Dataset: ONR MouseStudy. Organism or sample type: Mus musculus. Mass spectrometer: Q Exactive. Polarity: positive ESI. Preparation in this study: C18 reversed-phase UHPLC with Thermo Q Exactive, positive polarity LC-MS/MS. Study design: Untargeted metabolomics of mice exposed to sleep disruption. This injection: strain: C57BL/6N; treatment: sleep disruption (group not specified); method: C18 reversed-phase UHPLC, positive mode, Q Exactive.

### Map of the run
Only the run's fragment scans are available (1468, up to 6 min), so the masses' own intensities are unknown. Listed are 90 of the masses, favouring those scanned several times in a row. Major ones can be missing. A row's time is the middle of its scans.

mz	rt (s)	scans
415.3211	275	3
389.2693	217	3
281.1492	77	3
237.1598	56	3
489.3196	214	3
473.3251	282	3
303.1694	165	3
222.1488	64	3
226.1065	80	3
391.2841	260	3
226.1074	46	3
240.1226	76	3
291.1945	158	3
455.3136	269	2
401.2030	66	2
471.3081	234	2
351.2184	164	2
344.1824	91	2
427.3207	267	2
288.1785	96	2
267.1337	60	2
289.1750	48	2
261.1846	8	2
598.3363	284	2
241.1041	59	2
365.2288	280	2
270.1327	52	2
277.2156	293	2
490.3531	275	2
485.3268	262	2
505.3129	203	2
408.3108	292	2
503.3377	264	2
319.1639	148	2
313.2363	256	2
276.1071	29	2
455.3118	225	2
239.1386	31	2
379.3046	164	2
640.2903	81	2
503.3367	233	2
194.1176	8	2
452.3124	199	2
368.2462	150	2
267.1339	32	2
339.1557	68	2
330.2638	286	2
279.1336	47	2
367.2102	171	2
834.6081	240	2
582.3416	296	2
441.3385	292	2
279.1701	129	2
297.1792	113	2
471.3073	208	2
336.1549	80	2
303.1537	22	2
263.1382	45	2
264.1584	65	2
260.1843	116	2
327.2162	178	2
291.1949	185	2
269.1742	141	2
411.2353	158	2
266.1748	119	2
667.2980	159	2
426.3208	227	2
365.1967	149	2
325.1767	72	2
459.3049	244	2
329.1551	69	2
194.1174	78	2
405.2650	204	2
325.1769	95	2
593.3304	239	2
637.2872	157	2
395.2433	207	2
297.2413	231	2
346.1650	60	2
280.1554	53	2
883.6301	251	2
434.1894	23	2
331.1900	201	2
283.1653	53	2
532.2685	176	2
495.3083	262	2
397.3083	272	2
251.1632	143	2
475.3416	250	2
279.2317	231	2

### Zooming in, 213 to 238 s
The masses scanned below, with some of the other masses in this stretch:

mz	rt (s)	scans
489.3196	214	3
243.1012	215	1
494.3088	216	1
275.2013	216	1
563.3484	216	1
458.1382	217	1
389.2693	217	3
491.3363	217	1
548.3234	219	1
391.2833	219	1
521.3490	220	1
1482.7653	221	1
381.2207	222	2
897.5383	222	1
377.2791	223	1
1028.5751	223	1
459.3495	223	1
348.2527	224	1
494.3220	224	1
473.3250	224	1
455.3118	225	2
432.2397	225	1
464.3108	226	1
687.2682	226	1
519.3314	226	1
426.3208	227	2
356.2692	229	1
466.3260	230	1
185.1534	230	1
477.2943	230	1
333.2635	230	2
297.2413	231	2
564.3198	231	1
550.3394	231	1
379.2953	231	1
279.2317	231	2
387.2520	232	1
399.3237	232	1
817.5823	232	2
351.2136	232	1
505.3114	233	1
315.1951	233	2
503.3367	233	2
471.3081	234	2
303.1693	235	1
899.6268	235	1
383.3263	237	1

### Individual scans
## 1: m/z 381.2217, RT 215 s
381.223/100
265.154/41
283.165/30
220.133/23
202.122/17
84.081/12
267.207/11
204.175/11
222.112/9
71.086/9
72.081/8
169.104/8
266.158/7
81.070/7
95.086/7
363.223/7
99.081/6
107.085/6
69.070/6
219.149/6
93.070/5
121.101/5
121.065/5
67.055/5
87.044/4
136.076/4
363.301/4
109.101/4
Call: Small ions: 95.086 C7H11+, 84.081 C5H10N+, 81.070 C6H9+, 72.081 C4H10N+, 71.086 C5H11+. Often a marker: 84.081 (lysine or pipecolate immonium); isomers are possible. Formula candidates: C16H33N2O8+, score 0.09.

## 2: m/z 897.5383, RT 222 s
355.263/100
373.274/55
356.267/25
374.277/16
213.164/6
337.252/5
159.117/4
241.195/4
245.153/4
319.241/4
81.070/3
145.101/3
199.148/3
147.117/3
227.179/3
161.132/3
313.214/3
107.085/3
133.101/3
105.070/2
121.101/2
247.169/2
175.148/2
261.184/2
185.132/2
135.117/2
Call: Tentative composition C48H78N2NaO12+. Another ion of the same compound would help confirm this. Confidence 0.51.

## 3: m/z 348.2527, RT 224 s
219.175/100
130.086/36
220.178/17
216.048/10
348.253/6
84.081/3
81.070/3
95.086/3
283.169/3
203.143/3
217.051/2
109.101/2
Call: Assigned ions: 219.175 C15H23O+, 130.086 C6H12NO2+. Tentative composition C21H34NO3+. Confidence 0.54.

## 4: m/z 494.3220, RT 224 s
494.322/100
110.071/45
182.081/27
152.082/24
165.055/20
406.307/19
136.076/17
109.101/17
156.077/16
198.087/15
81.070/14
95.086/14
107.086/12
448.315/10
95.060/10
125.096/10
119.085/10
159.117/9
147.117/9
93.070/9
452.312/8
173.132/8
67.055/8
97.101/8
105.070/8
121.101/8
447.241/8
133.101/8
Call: Mass differences fit C2H2O to 452.312. Fragments: 182.081 C9H12NO3+, 152.082 C7H10N3O+, 110.071 C5H8N3+. C26H44N3O6+; most likely C26H43N3O6 as [M+H]+. No structure assigned. Confidence 0.77.
Chance of each structure for C26H43N3O6 [M+H]+: CC(=O)N(C(=O)CCCCCCCCCCCCCCCCC(=O)O)C(Cc1cnc[nH]1)C(=O)O (in silico) (0.17); something else (0.83)

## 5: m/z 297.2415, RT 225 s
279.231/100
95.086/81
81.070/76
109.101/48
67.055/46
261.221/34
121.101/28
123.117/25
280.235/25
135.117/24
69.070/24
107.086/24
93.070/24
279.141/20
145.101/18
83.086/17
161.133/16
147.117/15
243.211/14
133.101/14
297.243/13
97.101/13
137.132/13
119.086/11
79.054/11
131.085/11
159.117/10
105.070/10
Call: Mass differences fit H2O to 279.231, 2 H2O to 261.221, 3 H2O to 243.211. Fragment formulas: 279.231 C18H31O2+, 95.086 C7H11+. A weak lead: FA 18:1;O2, C18H34O4, [M+H-H2O]+. Confidence 0.55.

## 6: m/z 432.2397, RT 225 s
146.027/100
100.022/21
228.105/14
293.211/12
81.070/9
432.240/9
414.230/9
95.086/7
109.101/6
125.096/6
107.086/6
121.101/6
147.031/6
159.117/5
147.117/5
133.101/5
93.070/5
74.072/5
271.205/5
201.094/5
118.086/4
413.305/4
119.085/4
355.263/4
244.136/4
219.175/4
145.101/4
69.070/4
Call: C21H38NO6S+; most likely C21H37NO6S as [M+H]+. No structure assigned. A better scan would help confirm this. Confidence 0.72.

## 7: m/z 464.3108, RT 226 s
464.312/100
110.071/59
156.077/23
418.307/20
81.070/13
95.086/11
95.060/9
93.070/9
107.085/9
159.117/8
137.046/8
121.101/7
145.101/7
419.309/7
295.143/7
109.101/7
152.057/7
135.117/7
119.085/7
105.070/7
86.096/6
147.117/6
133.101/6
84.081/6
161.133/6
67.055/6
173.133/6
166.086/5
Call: Mass differences fit CH2O2 to 418.307. Formula candidates: C25H42N3O5+, score 0.71. The first would be C25H41N3O5 as [M+H]+. Under C25H42N3O5+: assigned product ions: 418.307 C24H40N3O3+, 156.077 C6H10N3O2+, 110.071 C5H8N3+, 81.070 C6H9+.

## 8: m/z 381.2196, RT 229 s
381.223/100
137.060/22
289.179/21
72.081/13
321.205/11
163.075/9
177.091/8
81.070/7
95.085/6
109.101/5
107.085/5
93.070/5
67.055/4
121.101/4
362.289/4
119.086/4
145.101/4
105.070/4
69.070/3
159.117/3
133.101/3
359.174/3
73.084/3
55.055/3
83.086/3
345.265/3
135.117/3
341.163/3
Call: Small ions: 109.101 C8H13+, 107.085 C8H11+, 95.085 C7H11+, 81.070 C6H9+, 72.081 C4H10N+. Formula candidates: C20H33N2O3S+, score 0.18.

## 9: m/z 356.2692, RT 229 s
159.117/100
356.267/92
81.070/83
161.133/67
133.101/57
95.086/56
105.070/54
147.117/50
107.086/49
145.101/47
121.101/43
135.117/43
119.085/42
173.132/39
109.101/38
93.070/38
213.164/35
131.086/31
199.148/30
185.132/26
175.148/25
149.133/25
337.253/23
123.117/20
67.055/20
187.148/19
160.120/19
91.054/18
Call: Formula candidates: C22H34N3O+, score 0.90. The first would be C22H33N3O as [M+H]+. Under C22H34N3O+: peaks explained: 161.133 C12H17+, 159.117 C12H15+, 81.070 C6H9+.

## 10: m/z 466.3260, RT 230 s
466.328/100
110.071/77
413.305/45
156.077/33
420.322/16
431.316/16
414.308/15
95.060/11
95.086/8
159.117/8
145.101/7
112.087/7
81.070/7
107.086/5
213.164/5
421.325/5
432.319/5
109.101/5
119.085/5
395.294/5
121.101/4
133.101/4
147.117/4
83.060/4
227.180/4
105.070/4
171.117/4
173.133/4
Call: Mass differences fit CH2O2 to 420.322. Fragments: 420.322 C24H42N3O3+, 156.077 C6H10N3O2+, 110.071 C5H8N3+, 95.060 C5H7N2+. Tentative composition C25H44N3O5+. Confidence 0.53.
Chance of each structure for C25H43N3O5 [M+H]+: O=C(O)CCCCCCCCCCCCCCCCCC(=O)NC(Cc1cnc[nH]1)C(=O)O (in silico) (0.10); something else (0.90)

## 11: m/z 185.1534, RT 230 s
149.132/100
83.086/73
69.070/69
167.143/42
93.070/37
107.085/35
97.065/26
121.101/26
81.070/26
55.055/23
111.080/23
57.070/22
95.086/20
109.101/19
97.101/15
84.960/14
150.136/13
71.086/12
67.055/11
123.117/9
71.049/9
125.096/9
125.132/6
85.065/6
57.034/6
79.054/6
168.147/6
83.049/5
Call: Mass differences fit H2O to 167.143, 2 H2O to 149.132. Fragment formulas: 167.143 C11H19O+, 149.132 C11H17+, 83.086 C6H11+, 69.070 C5H9+. Likely delta-Undecalactone, CCCCCCC1CCCC(=O)O1 or a close isomer (C11H20O2, [M+H]+). Confidence 0.80.
Chance of each structure: delta-Undecalactone, CCCCCCC1CCCC(=O)O1 as [M+H]+ (0.31); 11-hydroxyundecanoic acid, O=C(O)CCCCCCCCCCO as [M+H-H2O]+ (0.06); CCCCCCC1(C)CCC(=O)O1 as [M+H]+ (0.04); something else (0.59)

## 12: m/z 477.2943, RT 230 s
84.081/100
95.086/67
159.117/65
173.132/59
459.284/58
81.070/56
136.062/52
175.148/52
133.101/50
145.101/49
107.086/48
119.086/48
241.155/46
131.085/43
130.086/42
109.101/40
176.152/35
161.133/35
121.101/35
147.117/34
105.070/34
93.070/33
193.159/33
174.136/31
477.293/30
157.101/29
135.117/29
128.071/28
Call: Mass differences fit H2O to 459.284. Formula candidates: C26H41N2O6+, score 0.53. The first would be C26H40N2O6 as [M+H]+. Under C26H41N2O6+: assigned product ions: 459.284 C26H39N2O5+, 173.132 C13H17+, 159.117 C12H15+, 95.086 C7H11+, 84.081 C5H10N+, 81.070 C6H9+. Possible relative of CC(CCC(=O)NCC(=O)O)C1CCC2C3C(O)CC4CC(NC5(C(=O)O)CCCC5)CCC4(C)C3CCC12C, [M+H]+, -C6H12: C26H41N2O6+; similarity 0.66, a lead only.

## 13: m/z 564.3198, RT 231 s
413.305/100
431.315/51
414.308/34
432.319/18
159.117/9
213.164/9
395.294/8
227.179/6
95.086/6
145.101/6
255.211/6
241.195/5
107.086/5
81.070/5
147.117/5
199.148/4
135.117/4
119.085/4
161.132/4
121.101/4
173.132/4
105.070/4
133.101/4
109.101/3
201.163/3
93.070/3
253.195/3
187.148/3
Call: Assigned product ions: 213.164 C16H21+, 159.117 C12H15+. C27H50NO9S+; most likely C27H46O9S as [M+NH4]+. No structure assigned.

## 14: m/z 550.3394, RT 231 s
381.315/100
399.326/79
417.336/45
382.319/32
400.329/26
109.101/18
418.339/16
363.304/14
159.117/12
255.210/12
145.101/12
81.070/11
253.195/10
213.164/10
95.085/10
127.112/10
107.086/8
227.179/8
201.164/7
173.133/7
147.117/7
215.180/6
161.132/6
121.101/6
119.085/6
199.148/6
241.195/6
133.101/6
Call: Peaks explained: 255.210 C19H27+, 159.117 C12H15+, 145.101 C11H13+, 109.101 C8H13+. C27H52NO8S+; most likely C27H48O8S as [M+NH4]+. No structure assigned.

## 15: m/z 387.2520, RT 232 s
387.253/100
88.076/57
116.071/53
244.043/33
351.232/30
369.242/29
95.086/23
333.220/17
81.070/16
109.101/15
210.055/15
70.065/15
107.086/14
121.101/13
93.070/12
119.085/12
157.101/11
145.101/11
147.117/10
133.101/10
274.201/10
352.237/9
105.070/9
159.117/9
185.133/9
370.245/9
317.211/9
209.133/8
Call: Mass differences fit H2O to 369.242, 2 H2O to 351.232, 3 H2O to 333.220. Small ions: 116.071 C5H10NO2+, 109.101 C8H13+, 95.086 C7H11+, 88.076 C4H10NO+, 81.070 C6H9+.

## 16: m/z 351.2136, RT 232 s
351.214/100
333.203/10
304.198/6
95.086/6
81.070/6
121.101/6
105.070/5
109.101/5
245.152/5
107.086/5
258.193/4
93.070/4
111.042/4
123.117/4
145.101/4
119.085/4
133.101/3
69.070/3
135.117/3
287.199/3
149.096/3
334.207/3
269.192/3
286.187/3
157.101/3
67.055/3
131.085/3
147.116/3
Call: Mass differences fit H2O to 333.203. Tentative composition C18H32NaO5+. The call may need more than this one scan. Confidence 0.61.

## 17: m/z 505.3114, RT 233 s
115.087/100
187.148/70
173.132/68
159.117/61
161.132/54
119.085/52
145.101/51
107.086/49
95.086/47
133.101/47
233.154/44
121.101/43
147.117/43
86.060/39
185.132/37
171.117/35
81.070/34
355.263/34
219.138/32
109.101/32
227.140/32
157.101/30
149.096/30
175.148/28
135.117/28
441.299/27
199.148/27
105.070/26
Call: Small ions: 173.132 C13H17+, 161.132 C12H17+, 159.117 C12H15+, 119.085 C9H11+, 115.087 C5H11N2O+. Formula candidates: C24H45N2O9+, score 0.29.

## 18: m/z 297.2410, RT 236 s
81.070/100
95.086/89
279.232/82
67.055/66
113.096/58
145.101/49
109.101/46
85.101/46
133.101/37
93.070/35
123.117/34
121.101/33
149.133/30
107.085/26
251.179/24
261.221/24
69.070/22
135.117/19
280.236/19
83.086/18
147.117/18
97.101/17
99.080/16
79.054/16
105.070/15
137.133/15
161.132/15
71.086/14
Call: Mass differences fit H2O to 279.232, 2 H2O to 261.221. A weak lead: FA 18:1;O2, C18H34O4, [M+H-H2O]+. Confidence 0.54.

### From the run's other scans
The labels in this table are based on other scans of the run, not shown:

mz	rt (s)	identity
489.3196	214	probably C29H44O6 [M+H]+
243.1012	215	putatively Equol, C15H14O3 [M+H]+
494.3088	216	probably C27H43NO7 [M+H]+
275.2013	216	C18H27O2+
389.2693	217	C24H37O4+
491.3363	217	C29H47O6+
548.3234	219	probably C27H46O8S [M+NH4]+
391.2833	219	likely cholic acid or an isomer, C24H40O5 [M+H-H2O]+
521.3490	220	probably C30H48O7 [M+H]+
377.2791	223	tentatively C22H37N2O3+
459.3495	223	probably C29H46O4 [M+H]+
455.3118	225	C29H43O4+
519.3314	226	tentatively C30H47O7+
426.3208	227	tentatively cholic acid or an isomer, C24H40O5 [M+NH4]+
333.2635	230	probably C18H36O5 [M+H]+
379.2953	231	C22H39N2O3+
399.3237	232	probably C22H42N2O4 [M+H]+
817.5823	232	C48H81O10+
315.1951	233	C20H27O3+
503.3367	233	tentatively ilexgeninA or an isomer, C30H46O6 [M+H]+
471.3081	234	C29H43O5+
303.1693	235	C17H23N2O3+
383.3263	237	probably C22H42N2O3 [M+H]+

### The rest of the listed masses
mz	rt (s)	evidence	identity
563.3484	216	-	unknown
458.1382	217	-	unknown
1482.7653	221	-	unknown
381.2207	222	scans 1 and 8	unknown
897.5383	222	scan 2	tentatively C48H78N2NaO12+
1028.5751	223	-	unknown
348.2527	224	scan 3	tentatively C21H34NO3+
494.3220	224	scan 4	probably C26H43N3O6 [M+H]+
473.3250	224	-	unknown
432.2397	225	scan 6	probably C21H37NO6S [M+H]+
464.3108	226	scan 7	unknown
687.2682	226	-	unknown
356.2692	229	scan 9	unknown
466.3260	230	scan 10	tentatively C25H44N3O5+
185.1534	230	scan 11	likely delta-Undecalactone or an isomer, C11H20O2 [M+H]+
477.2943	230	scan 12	unknown
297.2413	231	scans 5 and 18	tentatively FA 18:1;O2, C18H34O4 [M+H-H2O]+
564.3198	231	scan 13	probably C27H46O9S [M+NH4]+
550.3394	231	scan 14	probably C27H48O8S [M+NH4]+
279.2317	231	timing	probably [M+H-2H2O]+ of the molecule that gives 297.2413 (tentatively FA 18:1;O2)
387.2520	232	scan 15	unknown
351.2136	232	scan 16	tentatively C18H32NaO5+
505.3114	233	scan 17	unknown
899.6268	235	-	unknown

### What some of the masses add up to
- At 231 s, 2 masses probably come from one molecule, tentatively FA 18:1;O2 (C18H34O4): 297.2413 [M+H-H2O]+ and 279.2317 [M+H-2H2O]+.